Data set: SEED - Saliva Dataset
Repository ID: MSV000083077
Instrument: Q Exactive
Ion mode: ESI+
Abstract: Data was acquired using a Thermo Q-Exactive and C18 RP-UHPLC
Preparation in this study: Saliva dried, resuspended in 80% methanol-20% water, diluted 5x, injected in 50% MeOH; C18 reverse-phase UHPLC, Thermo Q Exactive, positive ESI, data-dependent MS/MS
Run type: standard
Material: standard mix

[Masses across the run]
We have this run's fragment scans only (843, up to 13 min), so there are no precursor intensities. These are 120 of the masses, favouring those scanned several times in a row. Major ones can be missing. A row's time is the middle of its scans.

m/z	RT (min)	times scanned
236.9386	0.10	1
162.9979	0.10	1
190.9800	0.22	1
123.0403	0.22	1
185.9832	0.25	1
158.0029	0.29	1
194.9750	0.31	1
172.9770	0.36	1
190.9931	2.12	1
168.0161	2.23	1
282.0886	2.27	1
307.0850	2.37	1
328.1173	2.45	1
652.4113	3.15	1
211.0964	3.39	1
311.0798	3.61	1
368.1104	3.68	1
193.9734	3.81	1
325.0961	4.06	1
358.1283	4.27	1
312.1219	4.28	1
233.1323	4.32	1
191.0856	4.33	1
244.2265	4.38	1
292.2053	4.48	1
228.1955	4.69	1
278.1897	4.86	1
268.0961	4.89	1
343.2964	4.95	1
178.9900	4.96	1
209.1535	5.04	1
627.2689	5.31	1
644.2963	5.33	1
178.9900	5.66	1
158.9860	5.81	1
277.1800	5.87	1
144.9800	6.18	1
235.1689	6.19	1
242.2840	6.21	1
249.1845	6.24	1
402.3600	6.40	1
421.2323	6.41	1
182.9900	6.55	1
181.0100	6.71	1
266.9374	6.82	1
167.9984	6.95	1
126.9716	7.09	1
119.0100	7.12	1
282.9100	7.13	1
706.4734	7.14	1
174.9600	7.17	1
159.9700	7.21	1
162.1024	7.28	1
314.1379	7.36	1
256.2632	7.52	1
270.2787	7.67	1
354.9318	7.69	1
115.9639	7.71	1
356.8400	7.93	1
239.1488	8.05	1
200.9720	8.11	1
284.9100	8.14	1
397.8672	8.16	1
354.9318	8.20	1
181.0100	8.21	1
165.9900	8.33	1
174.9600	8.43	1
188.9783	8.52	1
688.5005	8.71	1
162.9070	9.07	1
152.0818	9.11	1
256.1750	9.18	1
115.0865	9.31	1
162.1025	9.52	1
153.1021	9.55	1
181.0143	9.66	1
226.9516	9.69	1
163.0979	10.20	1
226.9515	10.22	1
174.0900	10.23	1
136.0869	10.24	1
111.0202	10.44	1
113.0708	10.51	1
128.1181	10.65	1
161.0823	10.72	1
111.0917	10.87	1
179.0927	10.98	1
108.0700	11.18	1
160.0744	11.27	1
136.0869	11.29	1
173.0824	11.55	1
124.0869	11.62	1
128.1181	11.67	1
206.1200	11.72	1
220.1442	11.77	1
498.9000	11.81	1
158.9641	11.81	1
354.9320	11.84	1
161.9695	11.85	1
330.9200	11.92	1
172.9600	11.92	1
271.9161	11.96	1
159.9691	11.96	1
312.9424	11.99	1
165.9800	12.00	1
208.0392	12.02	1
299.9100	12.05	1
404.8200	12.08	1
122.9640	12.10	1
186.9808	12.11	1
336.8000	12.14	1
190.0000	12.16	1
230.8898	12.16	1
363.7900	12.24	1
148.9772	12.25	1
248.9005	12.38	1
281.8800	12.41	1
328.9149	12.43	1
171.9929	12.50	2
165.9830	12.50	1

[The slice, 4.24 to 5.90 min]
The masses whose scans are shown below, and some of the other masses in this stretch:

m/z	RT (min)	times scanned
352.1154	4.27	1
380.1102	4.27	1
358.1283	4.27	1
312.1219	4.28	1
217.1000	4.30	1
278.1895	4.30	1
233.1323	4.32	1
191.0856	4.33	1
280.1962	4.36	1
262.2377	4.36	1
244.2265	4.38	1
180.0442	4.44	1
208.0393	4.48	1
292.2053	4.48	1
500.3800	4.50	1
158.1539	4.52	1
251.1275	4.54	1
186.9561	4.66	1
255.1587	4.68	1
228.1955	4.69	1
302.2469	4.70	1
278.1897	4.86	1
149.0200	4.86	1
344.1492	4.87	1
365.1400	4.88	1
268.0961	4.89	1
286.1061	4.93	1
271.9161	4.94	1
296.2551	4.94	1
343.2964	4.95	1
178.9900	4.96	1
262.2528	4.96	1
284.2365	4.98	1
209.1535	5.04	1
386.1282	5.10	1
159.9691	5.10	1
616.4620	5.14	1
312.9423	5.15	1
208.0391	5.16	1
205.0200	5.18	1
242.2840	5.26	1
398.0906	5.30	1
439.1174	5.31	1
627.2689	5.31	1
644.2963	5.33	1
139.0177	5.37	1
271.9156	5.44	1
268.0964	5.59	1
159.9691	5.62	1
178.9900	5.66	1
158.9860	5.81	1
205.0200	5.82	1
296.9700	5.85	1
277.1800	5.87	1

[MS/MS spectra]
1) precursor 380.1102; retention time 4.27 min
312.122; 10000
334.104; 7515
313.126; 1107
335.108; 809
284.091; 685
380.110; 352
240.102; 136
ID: Mass differences fit CH2O2 to 334.104. Likely formula C19H19NO6 ([M+Na]+, ion C19H19NNaO6+). Another ion of the same compound would help confirm this.

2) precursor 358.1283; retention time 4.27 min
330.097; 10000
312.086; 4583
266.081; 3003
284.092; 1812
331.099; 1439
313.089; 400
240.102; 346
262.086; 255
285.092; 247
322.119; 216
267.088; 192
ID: Comes out with scan 1, and together they fit one molecule, C19H19NO6, as [M+Na]+ there and [M+H]+ here. The ion is then C19H20NO6+.
Structure candidates for C19H19NO6 [M+H]+, most likely first: CCOC(=O)c1cn2c(cc1=O)-c1cc3c(cc1CC2)OCC(O)CO3 0.10; not listed 0.90

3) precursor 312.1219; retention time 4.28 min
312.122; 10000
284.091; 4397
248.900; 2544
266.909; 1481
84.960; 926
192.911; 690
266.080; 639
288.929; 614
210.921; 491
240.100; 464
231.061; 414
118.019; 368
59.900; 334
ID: Mass differences fit C2H4 to 284.091, C2H6O to 266.080. Fragments: 284.091 C16H14NO4+, 266.080 C16H12NO3+. Ion formula C18H18NO4+; adduct and structure open.

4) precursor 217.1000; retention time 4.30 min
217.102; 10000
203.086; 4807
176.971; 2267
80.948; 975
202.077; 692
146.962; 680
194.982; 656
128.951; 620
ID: Tentative composition C17H13+. This spectrum alone may not be enough to confirm it.

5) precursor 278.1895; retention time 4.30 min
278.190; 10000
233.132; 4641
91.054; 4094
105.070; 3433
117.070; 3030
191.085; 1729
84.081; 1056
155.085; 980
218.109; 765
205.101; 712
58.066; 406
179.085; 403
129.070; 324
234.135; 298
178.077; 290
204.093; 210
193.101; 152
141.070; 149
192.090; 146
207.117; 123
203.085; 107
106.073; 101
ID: Losses: C2H7N (dimethylamine or ethylamine) to 233.132. Marker ions: 91.054 benzyl/tropylium. Putatively Amitriptyline (C20H23N, [M+H]+): c1ccc2c(c1)CCc1ccccc1C2=CCCN(C)C

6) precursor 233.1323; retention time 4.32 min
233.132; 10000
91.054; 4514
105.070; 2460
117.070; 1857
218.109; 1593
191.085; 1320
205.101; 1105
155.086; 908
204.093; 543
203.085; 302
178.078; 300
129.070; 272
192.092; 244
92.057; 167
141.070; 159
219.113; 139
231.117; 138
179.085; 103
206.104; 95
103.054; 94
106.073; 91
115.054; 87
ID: Fragments: 191.085 C15H11+, 117.070 C9H9+, 105.070 C8H9+, 91.054 C7H7+. Ion formula C18H17+; adduct and structure open.

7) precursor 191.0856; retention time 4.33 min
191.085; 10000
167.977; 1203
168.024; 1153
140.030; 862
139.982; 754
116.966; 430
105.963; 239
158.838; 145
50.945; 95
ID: Ion formula C15H11+; adduct and structure open. May be an in-source fragment.

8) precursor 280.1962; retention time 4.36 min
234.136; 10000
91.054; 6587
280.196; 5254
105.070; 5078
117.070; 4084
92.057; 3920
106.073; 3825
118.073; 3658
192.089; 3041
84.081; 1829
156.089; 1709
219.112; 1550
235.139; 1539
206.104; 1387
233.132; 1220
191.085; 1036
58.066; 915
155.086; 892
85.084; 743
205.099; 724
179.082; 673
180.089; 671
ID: Tentative composition C20H24N+. The selected precursor is its M+2 isotope peak.

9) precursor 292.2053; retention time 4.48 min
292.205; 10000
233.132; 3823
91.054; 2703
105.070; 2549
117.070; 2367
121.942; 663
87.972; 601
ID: Assigned ions: 233.132 C18H17+, 105.070 C8H9+, 91.054 C7H7+. Ion formula C21H26N+; adduct and structure open.

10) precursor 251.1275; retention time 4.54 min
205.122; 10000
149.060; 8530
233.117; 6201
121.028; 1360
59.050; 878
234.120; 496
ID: Assigned ions: 233.117 C14H17O3+, 205.122 C13H17O2+, 149.060 C9H9O2+, 121.028 C7H5O2+. Likely formula C14H18O4 ([M+H]+, ion C14H19O4+).
Structure candidates for C14H18O4 [M+H]+, most likely first: 5-(4-ethoxyphenyl)-3-methyl-5-oxopentanoic acid, CCOc1ccc(C(=O)CC(C)CC(=O)O)cc1 0.22; 6-(4-ethoxyphenyl)-6-oxohexanoic acid, CCOc1ccc(C(=O)CCCCC(=O)O)cc1 0.17; not listed 0.61

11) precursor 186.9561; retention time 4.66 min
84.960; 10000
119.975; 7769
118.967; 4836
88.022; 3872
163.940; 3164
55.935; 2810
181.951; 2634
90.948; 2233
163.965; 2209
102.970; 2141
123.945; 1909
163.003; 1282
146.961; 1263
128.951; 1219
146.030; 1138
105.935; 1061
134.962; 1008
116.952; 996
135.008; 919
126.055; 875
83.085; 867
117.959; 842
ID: Likely inorganic or metal-containing ion.

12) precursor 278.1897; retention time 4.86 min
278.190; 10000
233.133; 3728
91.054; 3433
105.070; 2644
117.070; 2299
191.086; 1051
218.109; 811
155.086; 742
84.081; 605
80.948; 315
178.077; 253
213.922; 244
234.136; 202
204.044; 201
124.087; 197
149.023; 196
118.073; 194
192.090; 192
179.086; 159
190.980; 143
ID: Fragment formulas: 233.133 C18H17+, 91.054 C7H7+. Ion formula C20H24N+; adduct and structure open. Likely class: Dibenzocycloheptenes.

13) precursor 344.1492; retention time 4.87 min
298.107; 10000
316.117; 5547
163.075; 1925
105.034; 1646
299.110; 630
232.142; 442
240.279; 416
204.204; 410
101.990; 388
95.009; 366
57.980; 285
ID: Mass differences fit C2H4 to 316.117, C2H6O to 298.107. Candidate ion formulas, none certain: C19H22NO5+, score 0.80. If right, neutral C19H21NO5, [M+H]+. If C19H22NO5+: peaks explained: 316.117 C17H18NO5+, 298.107 C17H16NO4+, 163.075 C10H11O2+, 105.034 C7H5O+. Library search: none.

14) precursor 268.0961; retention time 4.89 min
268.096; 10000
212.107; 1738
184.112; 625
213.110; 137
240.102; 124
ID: Fragment formulas: 240.102 C15H14NO2+, 212.107 C14H14NO+, 184.112 C13H14N+. Ion formula C16H14NO3+; adduct and structure open.

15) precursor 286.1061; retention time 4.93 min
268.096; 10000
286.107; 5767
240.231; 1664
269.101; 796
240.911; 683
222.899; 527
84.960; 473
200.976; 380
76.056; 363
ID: Mass differences fit H2O to 268.096. Candidate ion formulas, none certain: C9H21NO7P+, score 0.30. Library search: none.

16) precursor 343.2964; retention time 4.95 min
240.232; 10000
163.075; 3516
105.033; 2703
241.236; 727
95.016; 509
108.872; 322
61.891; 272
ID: Fragment formulas: 240.232 C15H30NO+, 163.075 C10H11O2+. Ion formula C19H39N2O3+; adduct and structure open. Likely class: Carboxylic acids and derivatives.

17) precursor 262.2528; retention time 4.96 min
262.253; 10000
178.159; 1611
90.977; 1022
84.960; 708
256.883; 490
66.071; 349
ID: Likely formula C18H31N ([M+H]+, ion C18H32N+).

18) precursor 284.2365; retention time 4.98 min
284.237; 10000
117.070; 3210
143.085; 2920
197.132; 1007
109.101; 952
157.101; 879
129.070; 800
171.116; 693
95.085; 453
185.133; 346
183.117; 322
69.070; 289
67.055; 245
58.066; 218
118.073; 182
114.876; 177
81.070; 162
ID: Appears at about the same time as scan 17, and the two masses fit one molecule, C18H31N, as [M+H]+ there and [M+Na]+ here. From this scan alone: Fragment formulas: 143.085 C11H11+, 117.070 C9H9+. Ion formula C20H30N+; adduct and structure open.

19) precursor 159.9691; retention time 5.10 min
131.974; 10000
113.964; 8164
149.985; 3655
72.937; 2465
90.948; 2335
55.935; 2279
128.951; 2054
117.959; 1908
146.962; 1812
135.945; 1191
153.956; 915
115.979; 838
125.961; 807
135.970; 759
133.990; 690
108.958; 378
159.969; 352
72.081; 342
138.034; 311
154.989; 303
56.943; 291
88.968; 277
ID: Likely inorganic or metal-containing ion.

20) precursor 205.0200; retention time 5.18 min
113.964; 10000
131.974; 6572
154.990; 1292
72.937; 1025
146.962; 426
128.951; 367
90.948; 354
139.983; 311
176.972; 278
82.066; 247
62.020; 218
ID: Likely inorganic or metal-containing ion.

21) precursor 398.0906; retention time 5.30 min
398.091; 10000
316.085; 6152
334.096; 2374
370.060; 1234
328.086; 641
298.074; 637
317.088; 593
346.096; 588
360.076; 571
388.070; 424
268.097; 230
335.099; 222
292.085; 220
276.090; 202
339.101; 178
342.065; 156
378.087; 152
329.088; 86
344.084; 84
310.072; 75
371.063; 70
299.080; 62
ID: Mass differences fit C2H4 to 370.060. Candidate ion formulas, none certain: C17H20NO8S+, score 0.43. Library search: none.

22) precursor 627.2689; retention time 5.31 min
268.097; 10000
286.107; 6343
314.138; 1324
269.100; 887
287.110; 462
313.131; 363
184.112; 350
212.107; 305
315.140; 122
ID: Assigned ions: 286.107 C16H16NO4+, 268.097 C16H14NO3+. Ion formula C36H39N2O8+; adduct and structure open.

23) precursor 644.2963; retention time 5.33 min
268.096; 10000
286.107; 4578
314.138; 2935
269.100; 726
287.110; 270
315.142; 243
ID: Tentative composition C36H42N3O8+. Another ion of the same compound would help confirm this.

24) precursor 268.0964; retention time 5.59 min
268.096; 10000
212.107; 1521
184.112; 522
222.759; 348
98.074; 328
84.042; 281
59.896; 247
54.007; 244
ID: Assigned product ions: 212.107 C14H14NO+, 184.112 C13H14N+. Ion formula C16H14NO3+; adduct and structure open. Likely class: Coumarins and derivatives.

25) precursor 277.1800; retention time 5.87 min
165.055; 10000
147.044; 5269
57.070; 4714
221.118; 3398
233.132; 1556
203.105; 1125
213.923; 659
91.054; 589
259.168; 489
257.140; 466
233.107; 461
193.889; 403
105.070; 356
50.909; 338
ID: Fragment formulas: 221.118 C13H17O3+, 165.055 C9H9O3+, 147.044 C9H7O2+, 57.070 C4H9+. Ion formula C17H25O3+; adduct and structure open. Likely class: Cinnamic acids and derivatives.

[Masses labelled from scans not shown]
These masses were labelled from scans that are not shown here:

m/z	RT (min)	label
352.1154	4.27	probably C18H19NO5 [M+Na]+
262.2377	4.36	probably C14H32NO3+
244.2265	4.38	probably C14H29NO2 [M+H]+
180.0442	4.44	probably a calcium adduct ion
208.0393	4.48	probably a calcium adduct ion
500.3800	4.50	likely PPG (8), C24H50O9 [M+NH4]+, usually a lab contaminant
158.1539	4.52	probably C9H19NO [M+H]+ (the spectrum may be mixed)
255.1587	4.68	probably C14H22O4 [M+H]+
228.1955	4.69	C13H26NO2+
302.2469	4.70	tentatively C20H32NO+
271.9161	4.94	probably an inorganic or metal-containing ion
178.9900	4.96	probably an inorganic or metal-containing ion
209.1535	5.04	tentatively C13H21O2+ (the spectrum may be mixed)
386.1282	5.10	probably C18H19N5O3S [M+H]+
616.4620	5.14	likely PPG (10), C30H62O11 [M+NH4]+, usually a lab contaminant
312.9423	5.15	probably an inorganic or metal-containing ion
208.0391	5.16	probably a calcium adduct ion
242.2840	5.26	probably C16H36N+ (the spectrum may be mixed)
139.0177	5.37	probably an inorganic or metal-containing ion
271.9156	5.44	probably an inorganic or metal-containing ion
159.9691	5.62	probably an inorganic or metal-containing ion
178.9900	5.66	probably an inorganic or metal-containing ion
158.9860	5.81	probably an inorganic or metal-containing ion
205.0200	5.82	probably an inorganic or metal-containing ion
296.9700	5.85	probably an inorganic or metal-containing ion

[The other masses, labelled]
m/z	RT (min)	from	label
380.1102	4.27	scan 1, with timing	probably [M+Na]+ of the molecule that gives 358.1283 (C19H19NO6)
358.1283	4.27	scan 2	probably C19H19NO6 [M+H]+
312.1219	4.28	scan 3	probably C18H18NO4+
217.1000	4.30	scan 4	tentatively C17H13+
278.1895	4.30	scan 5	putatively Amitriptyline, C20H23N [M+H]+
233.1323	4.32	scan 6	C18H17+
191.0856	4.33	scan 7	probably C15H11+
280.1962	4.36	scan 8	perhaps an isotope peak of C20H24N+
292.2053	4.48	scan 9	C21H26N+
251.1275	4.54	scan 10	probably C14H18O4 [M+H]+
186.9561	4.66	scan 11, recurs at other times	probably an inorganic or metal-containing ion (perhaps background, or a peak's tail)
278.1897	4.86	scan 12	C20H24N+
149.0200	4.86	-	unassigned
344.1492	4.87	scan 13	unassigned
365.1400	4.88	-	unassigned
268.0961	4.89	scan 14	C16H14NO3+
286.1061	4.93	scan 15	unassigned
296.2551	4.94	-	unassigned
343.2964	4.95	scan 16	C19H39N2O3+
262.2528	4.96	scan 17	probably C18H31N [M+H]+
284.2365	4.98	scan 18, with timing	C20H30N+, though it may just be [M+Na]+ of the molecule that gives 262.2528 (C18H31N)
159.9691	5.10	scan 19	probably an inorganic or metal-containing ion
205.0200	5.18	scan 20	probably an inorganic or metal-containing ion
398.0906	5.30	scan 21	unassigned
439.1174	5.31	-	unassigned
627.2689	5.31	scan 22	C36H39N2O8+
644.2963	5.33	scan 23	tentatively C36H42N3O8+
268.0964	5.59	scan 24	C16H14NO3+
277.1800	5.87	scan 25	C17H25O3+

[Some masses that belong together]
- At 4.27 min, 2 masses probably come from one molecule, C19H19NO6: 358.1283 [M+H]+ and 380.1102 [M+Na]+.